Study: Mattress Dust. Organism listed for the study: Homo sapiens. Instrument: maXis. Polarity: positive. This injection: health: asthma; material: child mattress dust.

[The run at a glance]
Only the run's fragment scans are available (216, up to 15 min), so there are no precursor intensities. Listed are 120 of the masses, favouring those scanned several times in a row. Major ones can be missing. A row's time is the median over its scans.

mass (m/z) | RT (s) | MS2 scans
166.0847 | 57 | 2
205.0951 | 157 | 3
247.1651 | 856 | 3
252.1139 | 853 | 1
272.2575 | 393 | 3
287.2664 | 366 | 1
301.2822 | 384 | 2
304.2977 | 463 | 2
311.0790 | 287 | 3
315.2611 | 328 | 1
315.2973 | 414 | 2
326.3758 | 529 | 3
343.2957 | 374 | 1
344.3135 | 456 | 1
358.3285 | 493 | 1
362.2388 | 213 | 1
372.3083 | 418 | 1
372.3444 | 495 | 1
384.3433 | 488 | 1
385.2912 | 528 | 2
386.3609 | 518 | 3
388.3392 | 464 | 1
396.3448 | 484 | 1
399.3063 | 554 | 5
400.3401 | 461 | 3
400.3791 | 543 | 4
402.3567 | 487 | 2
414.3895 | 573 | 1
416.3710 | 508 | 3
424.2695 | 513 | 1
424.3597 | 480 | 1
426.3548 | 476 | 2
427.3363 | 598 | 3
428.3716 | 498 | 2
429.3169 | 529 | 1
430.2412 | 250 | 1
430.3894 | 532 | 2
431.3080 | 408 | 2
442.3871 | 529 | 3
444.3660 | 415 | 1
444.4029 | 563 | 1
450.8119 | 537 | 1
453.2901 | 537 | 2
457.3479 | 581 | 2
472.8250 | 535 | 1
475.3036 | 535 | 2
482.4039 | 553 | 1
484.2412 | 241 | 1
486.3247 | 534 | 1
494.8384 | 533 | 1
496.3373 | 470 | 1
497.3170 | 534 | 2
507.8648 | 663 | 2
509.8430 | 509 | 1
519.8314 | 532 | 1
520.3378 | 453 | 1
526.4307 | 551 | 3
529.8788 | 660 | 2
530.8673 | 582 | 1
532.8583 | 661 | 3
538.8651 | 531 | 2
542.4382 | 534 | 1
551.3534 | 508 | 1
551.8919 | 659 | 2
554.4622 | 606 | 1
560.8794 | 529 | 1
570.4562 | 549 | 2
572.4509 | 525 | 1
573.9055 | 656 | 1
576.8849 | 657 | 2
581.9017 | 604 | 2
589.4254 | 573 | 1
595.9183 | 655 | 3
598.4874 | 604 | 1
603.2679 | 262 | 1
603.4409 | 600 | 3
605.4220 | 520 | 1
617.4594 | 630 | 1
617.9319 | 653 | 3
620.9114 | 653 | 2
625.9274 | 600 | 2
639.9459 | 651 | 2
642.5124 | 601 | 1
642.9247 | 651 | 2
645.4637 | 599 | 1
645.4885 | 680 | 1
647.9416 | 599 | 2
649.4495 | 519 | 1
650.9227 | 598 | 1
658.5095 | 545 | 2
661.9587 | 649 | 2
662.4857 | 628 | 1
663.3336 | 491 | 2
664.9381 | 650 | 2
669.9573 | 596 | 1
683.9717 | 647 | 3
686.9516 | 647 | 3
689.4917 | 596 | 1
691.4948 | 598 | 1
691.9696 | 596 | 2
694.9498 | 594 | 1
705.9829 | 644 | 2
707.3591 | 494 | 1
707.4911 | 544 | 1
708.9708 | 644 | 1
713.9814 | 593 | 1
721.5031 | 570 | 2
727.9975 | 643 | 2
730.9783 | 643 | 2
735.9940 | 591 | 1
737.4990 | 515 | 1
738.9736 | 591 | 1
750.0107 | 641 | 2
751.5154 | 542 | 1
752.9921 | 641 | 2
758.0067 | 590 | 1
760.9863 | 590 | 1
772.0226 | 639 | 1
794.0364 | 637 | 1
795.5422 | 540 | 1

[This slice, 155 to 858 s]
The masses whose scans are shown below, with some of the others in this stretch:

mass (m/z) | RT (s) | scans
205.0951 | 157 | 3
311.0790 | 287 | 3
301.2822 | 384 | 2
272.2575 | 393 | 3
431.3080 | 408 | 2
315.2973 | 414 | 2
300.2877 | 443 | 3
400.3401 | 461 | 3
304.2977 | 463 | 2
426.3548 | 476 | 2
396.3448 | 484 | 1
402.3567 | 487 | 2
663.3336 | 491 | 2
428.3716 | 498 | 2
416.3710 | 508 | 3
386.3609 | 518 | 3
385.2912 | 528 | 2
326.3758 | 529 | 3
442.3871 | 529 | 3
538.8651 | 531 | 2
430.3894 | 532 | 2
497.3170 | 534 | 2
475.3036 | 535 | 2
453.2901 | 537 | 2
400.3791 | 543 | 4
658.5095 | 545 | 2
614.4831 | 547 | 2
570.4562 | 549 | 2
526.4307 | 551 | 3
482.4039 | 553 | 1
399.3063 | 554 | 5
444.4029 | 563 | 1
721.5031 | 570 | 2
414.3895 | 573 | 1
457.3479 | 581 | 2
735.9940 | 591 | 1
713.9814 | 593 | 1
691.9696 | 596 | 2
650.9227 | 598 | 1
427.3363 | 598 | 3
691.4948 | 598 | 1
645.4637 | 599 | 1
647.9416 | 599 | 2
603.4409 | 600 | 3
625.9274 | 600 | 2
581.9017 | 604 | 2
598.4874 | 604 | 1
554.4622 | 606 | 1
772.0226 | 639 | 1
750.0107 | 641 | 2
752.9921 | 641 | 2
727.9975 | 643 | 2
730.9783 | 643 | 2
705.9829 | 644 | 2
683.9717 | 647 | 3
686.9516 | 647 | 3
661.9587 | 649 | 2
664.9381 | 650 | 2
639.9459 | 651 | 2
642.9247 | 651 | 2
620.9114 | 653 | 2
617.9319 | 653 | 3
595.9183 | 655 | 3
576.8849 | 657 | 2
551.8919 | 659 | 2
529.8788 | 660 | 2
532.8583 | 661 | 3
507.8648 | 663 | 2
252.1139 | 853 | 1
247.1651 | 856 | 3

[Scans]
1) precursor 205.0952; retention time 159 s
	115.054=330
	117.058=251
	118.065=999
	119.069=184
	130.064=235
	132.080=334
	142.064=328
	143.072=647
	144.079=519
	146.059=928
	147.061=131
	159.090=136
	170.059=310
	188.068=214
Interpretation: [M+H]+ of Tryptophan (C11H12N2O2); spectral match. c1cccc2[nH]cc(CC(N)C(=O)O)c12.
Peak assignments: 115.054 C9H7+ (loss of C2H6N2O2); 118.065 C8H8N+ from *c1c[nH]c2ccccc12; 130.064 C9H8N+ indolylmethyl (quinolinium); 132.080 C9H10N+ from *Cc1c[nH]c2ccccc12; 142.064 C10H8N+ (loss of CH5NO2); 144.079 C10H10N+ (loss of CH3NO2); 146.059 C9H8NO+ (loss of C2H5NO); 159.090 C10H11N2+ tryptophan immonium; 170.059 C11H8NO+ (loss of H2O + NH3)

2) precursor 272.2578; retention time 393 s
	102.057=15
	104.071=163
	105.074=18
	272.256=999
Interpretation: Composition C16H34NO2+; not identified further. (p = 1.00).
Peak assignments: 104.071 C4H10NO2+; 272.256 C16H34NO2+ precursor

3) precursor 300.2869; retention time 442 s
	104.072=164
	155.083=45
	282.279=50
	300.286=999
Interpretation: Composition C18H38NO2+; not identified further. (p = 1.00).
Peak assignments: 104.072 C4H10NO2+; 282.279 C18H36NO+ (loss of H2O)

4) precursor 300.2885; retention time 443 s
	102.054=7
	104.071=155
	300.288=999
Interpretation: Composition C18H38NO2+; not identified further. (p = 1.00).
Peak assignments: 102.054 C4H8NO2+; 104.071 C4H10NO2+; 300.288 C18H38NO2+ precursor

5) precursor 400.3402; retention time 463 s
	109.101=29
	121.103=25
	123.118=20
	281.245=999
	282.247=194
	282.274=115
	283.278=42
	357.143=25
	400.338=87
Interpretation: Likely formula C23H46NO4 ([M]+, ion C23H46NO4+). (p = 0.95).
Possible structures for C23H46NO4 [M]+ (probability): CCCCCCC=CCCCCCCCC(=O)OCC[N+](C)(CCO)CCO: 0.25; 2-[(3S)-3-acetyloxyhexadecanoyl]oxyethyl-trimethylazanium, CCCCCCCCCCCCCC(CC(=O)OCC[N+](C)(C)C)OC(C)=O: 0.09; other: 0.66
Peak assignments: 281.245 C18H33O2+; 400.338 C23H46NO4+ precursor

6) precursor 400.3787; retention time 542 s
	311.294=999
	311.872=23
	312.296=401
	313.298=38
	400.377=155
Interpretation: Tentatively 2-hydroxyethyl-dimethyl-(2-octadecanoyloxyethyl)azanium, CCCCCCCCCCCCCCCCCC(=O)OCC[N+](C)(C)CCO or a related isomer (C24H50NO3, [M]+). (p = 0.59).
Peak assignments: 311.294 C20H39O2+ (loss of C4H11NO); 400.377 C24H50NO3+ precursor

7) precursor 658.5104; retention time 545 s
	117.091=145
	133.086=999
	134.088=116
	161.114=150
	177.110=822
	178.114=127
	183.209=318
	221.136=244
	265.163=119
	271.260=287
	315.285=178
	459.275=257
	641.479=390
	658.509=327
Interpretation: Tentatively C13-Alcohol-10-ethoxylate, CCCCCCCCCCCCCOCCOCCOCCOCCOCCOCCOCCOCCOCCOCCO or a related isomer (C33H68O11, [M+NH4]+). (p = 0.52).
Possible structures for C33H68O11 [M+NH4]+ (probability): C13-Alcohol-10-ethoxylate, CCCCCCCCCCCCCOCCOCCOCCOCCOCCOCCOCCOCCOCCOCCO: 0.41; CC(C)CCCCCCCCCCOCCOCCOCCOCCOCCOCCOCCOCCOCCOCCO: 0.04; other: 0.55
Peak assignments: 117.091 C6H13O2+; 133.086 C6H13O3+; 183.209 C13H27+; 221.136 C10H21O5+; 265.163 C12H25O6+; 271.260 C17H35O2+; 459.275 C20H43O11+; 641.479 C33H69O11+ (loss of NH3); 658.509 C33H72NO11+ precursor

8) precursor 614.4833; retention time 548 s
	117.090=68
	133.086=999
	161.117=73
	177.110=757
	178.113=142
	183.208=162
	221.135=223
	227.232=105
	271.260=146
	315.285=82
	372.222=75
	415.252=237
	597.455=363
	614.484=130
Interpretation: Tentatively CCCCCCCCCCCCCOCCOCCOCCOCCOCCOCCOCCOCCOCCO or a related isomer (C31H64O10, [M+NH4]+). (p = 0.50).
Possible structures for C31H64O10 [M+NH4]+ (probability): CCCCCCCCCCCCCOCCOCCOCCOCCOCCOCCOCCOCCOCCO: 0.37; CC(C)CCCCCCCCCCOCCOCCOCCOCCOCCOCCOCCOCCOCCO: 0.06; CCCCCCCCCCC(C)COCCOCCOCCOCCOCCOCCOCCOCCOCCO: 0.04; other: 0.53
Peak assignments: 117.090 C6H13O2+; 133.086 C6H13O3+; 161.117 C8H17O3+; 183.208 C13H27+; 271.260 C17H35O2+; 372.222 C15H34NO9+; 415.252 C18H39O10+; 597.455 C31H65O10+ (loss of NH3); 614.484 C31H68NO10+ precursor

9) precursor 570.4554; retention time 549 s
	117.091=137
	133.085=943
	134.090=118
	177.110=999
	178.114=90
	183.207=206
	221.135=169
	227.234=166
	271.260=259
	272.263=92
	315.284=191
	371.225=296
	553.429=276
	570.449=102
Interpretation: Composition C29H64NO9+; not identified further. This scan alone may not settle the call.

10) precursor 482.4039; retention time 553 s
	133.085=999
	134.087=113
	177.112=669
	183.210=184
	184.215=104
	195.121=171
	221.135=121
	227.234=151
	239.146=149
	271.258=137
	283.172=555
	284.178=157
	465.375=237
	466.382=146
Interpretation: Likely formula C25H52O7 ([M+NH4]+, ion C25H56NO7+). (p = 0.86).
Possible structures for C25H52O7 [M+NH4]+ (probability): CCCCCCCCCCCCCOCCOCCOCCOCCOCCOCCO: 0.24; CCCCCCCCCCCC(C)OCCOCCOCCOCCOCCOCCO (in silico): 0.08; other: 0.68
Peak assignments: 183.210 C13H27+; 195.121 C8H19O5+; 227.234 C15H31O+; 239.146 C10H23O6+; 283.172 C12H27O7+; 465.375 C25H53O7+ (loss of NH3)

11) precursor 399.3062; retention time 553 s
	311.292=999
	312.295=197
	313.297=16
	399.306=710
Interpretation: Tentatively 2-[2-[2-(2-tridecan-7-yloxyethoxy)ethoxy]ethoxy]ethanol, CCCCCCC(CCCCCC)OCCOCCOCCOCCO or a related isomer (C21H44O5, [M+Na]+). (p = 0.52). Class: Organooxygen compounds. This ion alone may not settle the call.
Peak assignments: 311.292 C20H39O2+; 399.306 C21H44NaO5+ precursor

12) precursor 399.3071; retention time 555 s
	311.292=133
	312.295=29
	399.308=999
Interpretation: Tentatively 2-[2-[2-(2-tridecan-7-yloxyethoxy)ethoxy]ethoxy]ethanol, CCCCCCC(CCCCCC)OCCOCCOCCOCCO or a related isomer (C21H44O5, [M+Na]+). (p = 0.52). Class: Organooxygen compounds. This ion alone may not settle the call.
Peak assignments: 311.292 C20H39O2+; 399.308 C21H44NaO5+ precursor

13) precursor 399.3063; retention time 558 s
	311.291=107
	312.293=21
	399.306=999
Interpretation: Tentatively 2-[2-[2-(2-tridecan-7-yloxyethoxy)ethoxy]ethoxy]ethanol, CCCCCCC(CCCCCC)OCCOCCOCCOCCO or a related isomer (C21H44O5, [M+Na]+). (p = 0.51). Class: Organooxygen compounds. This ion alone may not settle the call.
Peak assignments: 311.291 C20H39O2+; 399.306 C21H44NaO5+ precursor

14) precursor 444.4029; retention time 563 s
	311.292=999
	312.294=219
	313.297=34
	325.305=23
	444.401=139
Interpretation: Tentative composition C26H54NO4+. (p = 0.68).
Possible structures for C26H54NO4 [M]+ (probability): CCCCCCCCCCCCCCCCCC(=O)OCC[N+](C)(C)CCOCCO (in silico): 0.11; other: 0.89
Peak assignments: 311.292 C20H39O2+; 444.401 C26H54NO4+ precursor

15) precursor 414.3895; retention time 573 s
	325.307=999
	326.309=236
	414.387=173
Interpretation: Likely formula C25H52NO3 ([M]+, ion C25H52NO3+). This scan alone may not settle the call. (p = 0.70).
Peak assignments: 325.307 C21H41O2+ (loss of C4H11NO)

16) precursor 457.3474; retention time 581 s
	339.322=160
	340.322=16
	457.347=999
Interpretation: Likely formula C24H50O6 ([M+Na]+, ion C24H50NaO6+). This ion alone may not settle the call. (p = 0.91).
Peak assignments: 339.322 C22H43O2+; 457.347 C24H50NaO6+ precursor

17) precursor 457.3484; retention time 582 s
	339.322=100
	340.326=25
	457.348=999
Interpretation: Likely formula C24H50O6 ([M+Na]+, ion C24H50NaO6+). (p = 0.93). Class: Organooxygen compounds. This ion alone may not settle the call.
Peak assignments: 339.322 C22H43O2+; 457.348 C24H50NaO6+ precursor

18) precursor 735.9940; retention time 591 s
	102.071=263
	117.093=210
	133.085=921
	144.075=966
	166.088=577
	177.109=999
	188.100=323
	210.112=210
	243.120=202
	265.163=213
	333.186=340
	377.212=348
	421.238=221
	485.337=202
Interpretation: Low-mass fragments fit 117.093 C6H13O2+. No confident formula. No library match.

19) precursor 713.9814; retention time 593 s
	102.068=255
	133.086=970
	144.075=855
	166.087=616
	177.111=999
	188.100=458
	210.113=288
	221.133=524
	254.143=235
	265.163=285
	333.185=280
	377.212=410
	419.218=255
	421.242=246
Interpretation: Low-mass fragments fit 144.075 C5H10N3O2+. No confident formula. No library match.

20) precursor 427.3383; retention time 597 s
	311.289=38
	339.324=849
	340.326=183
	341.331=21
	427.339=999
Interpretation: Tentatively 2-[2-[2-(2-pentadecoxyethoxy)ethoxy]ethoxy]ethanol, CCCCCCCCCCCCCCCOCCOCCOCCOCCO or a related isomer (C23H48O5, [M+Na]+). This ion alone may not settle the call. (p = 0.63).
Peak assignments: 339.324 C22H43O2+; 427.339 C23H48NaO5+ precursor

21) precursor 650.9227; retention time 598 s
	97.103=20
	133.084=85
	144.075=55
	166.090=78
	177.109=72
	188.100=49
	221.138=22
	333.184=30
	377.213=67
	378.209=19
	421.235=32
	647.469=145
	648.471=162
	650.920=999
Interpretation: Low-mass fragments fit 144.075 C5H10N3O2+, 97.103 C7H13+. No confident formula. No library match.

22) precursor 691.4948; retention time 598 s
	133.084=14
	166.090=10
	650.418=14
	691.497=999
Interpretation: Tentative composition C35H72NaO11+. This ion alone may not settle the call.

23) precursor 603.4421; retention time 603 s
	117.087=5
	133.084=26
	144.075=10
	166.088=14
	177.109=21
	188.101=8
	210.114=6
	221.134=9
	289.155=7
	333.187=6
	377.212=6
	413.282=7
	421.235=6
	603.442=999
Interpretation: Tentative composition C31H64NaO9+. This scan alone may not settle the call.

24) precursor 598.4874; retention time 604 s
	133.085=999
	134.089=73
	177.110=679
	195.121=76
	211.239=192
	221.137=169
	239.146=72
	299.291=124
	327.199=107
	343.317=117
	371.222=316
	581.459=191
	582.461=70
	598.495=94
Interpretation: Tentatively CCCCCCCCCCCCCCCOCCOCCOCCOCCOCCOCCOCCOCCO or a related isomer (C31H64O9, [M+NH4]+). (p = 0.51). Class: Organooxygen compounds.
Possible structures for C31H64O9 [M+NH4]+ (probability): CCCCCCCCCCCCCCCOCCOCCOCCOCCOCCOCCOCCOCCO: 0.41; other: 0.59
Peak assignments: 195.121 C8H19O5+; 239.146 C10H23O6+; 299.291 C19H39O2+; 581.459 C31H65O9+ (loss of NH3); 598.495 C31H68NO9+ precursor

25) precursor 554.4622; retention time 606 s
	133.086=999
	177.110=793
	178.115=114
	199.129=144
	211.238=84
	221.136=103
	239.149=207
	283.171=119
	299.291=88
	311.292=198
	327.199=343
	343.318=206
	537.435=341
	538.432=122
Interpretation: Tentatively CCCCCCCCCCCCCCCOCCOCCOCCOCCOCCOCCOCCO or a related isomer (C29H60O8, [M+NH4]+). (p = 0.53). Class: Organooxygen compounds.
Peak assignments: 239.149 C10H23O6+; 327.199 C14H31O8+; 537.435 C29H61O8+ (loss of NH3); 538.432 C28H60NO8+ (loss of CH4)

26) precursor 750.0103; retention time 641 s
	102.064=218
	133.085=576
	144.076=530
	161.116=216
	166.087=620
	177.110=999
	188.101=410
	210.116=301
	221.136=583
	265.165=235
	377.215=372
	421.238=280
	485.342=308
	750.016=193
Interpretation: Low-mass fragments fit 102.064 C3H8N3O+. No confident formula. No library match.

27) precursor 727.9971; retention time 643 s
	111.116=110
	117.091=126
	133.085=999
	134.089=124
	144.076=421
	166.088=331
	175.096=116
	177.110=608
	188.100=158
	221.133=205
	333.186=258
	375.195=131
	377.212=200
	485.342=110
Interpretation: Low-mass fragments fit 111.116 C8H15+. No confident formula. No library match.

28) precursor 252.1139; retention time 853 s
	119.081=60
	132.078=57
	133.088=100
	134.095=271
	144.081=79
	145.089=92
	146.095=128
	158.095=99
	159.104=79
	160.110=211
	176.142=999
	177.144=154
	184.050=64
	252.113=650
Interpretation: Tentative formulas, best first: C14H19ClNO+, score 0.22. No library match.

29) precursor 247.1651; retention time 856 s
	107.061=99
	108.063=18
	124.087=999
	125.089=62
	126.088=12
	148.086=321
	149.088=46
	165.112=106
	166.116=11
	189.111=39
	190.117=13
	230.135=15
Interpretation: Tentative composition C12H19N6+. (p = 0.74).
Peak assignments: 107.061 C6H7N2+; 124.087 C6H10N3+; 148.086 C8H10N3+ (loss of C4H9N3); 165.112 C8H13N4+ (loss of C4H6N2)

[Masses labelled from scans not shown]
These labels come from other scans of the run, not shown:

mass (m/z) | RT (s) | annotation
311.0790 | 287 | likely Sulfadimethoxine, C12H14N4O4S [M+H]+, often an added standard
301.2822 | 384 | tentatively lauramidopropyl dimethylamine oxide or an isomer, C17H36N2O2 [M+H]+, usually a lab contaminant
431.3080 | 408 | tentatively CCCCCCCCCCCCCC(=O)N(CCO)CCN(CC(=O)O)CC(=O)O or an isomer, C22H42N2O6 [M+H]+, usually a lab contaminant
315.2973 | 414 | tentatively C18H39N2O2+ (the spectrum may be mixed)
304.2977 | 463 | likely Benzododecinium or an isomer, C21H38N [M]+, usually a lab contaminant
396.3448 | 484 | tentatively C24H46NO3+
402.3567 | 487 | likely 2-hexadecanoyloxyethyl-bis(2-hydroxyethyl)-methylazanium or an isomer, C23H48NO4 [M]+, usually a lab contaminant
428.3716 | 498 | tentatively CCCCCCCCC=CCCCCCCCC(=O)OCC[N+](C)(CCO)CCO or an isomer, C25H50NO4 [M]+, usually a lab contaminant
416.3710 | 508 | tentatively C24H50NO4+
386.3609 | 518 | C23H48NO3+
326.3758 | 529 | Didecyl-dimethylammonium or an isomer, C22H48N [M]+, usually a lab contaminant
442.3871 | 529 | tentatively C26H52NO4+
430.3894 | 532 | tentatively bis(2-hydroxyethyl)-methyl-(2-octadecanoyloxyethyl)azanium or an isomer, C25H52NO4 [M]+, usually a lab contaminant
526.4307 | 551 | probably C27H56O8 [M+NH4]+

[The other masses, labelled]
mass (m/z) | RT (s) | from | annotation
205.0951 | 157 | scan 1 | putatively Tryptophan, C11H12N2O2 [M+H]+
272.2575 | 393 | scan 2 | C16H34NO2+
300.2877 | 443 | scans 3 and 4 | C18H38NO2+
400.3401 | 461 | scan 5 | probably C23H46NO4 [M]+
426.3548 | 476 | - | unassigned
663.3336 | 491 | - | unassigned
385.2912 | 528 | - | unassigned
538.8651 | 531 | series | probably a PEG-type polymer or detergent, in a series 44.026 Da apart in neutral mass
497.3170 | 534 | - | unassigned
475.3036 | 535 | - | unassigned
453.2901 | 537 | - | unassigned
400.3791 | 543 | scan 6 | tentatively 2-hydroxyethyl-dimethyl-(2-octadecanoyloxyethyl)azanium or an isomer, C24H50NO3 [M]+, usually a lab contaminant
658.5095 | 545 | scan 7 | tentatively C13-Alcohol-10-ethoxylate or an isomer, C33H68O11 [M+NH4]+, usually a lab contaminant
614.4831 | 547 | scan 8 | tentatively CCCCCCCCCCCCCOCCOCCOCCOCCOCCOCCOCCOCCOCCO or an isomer, C31H64O10 [M+NH4]+, usually a lab contaminant
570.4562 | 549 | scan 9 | probably C29H64NO9+
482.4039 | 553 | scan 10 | probably C25H52O7 [M+NH4]+
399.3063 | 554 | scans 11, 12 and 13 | tentatively 2-[2-[2-(2-tridecan-7-yloxyethoxy)ethoxy]ethoxy]ethanol or an isomer, C21H44O5 [M+Na]+, usually a lab contaminant
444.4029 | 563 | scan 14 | tentatively C26H54NO4+
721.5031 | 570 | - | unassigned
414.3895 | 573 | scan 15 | probably C25H52NO3 [M]+
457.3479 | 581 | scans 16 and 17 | probably C24H50O6 [M+Na]+
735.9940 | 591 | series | probably a PEG-type polymer or detergent, in a series 44.026 Da apart in neutral mass
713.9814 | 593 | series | probably a PEG-type polymer or detergent, in a series 44.026 Da apart in neutral mass
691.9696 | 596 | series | probably a PEG-type polymer or detergent, in a series 44.026 Da apart in neutral mass
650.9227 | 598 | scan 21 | unassigned
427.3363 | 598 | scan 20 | tentatively 2-[2-[2-(2-pentadecoxyethoxy)ethoxy]ethoxy]ethanol or an isomer, C23H48O5 [M+Na]+, usually a lab contaminant
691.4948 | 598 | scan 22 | tentatively C35H72NaO11+
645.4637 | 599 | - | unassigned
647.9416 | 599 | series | probably a PEG-type polymer or detergent, in a series 44.026 Da apart in neutral mass
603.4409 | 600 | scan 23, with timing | probably [M+Na]+ of the molecule that gives 598.4874 (tentatively CCCCCCCCCCCCCCCOCCOCCOCCOCCOCCOCCOCCOCCO or an isomer), usually a lab contaminant
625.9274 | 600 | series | probably a PEG-type polymer or detergent, in a series 44.026 Da apart in neutral mass
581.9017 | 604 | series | probably a PEG-type polymer or detergent, in a series 44.026 Da apart in neutral mass
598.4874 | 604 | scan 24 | tentatively CCCCCCCCCCCCCCCOCCOCCOCCOCCOCCOCCOCCOCCO or an isomer, C31H64O9 [M+NH4]+, usually a lab contaminant
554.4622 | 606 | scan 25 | tentatively CCCCCCCCCCCCCCCOCCOCCOCCOCCOCCOCCOCCO or an isomer, C29H60O8 [M+NH4]+, usually a lab contaminant
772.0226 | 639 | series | probably a PEG-type polymer or detergent, in a series 44.026 Da apart in neutral mass
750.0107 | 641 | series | probably a PEG-type polymer or detergent, in a series 44.026 Da apart in neutral mass
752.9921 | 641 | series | probably a PEG-type polymer or detergent, in a series 44.026 Da apart in neutral mass
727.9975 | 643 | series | probably a PEG-type polymer or detergent, in a series 44.026 Da apart in neutral mass
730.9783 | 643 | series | probably a PEG-type polymer or detergent, in a series 44.026 Da apart in neutral mass
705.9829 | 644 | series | probably a PEG-type polymer or detergent, in a series 44.026 Da apart in neutral mass
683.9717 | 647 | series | probably a PEG-type polymer or detergent, in a series 44.026 Da apart in neutral mass
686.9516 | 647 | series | probably a PEG-type polymer or detergent, in a series 44.026 Da apart in neutral mass
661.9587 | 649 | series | probably a PEG-type polymer or detergent, in a series 44.026 Da apart in neutral mass
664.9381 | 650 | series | probably a PEG-type polymer or detergent, in a series 44.026 Da apart in neutral mass
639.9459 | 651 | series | probably a PEG-type polymer or detergent, in a series 44.026 Da apart in neutral mass
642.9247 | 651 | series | probably a PEG-type polymer or detergent, in a series 44.026 Da apart in neutral mass
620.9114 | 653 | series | probably a PEG-type polymer or detergent, in a series 44.026 Da apart in neutral mass
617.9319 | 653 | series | probably a PEG-type polymer or detergent, in a series 44.026 Da apart in neutral mass
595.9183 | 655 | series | probably a PEG-type polymer or detergent, in a series 44.026 Da apart in neutral mass
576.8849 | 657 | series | probably a PEG-type polymer or detergent, in a series 44.026 Da apart in neutral mass
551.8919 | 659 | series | probably a PEG-type polymer or detergent, in a series 44.026 Da apart in neutral mass
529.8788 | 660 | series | probably a PEG-type polymer or detergent, in a series 44.026 Da apart in neutral mass
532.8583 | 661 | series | probably a PEG-type polymer or detergent, in a series 44.026 Da apart in neutral mass
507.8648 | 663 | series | probably a PEG-type polymer or detergent, in a series 44.026 Da apart in neutral mass
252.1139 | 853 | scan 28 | unassigned
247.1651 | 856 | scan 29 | tentatively C12H19N6+

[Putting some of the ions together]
- At 604 s, 2 masses probably come from one molecule, tentatively CCCCCCCCCCCCCCCOCCOCCOCCOCCOCCOCCOCCOCCO or an isomer (C31H64O9), usually a lab contaminant: 598.4874 [M+NH4]+ and 603.4409 [M+Na]+.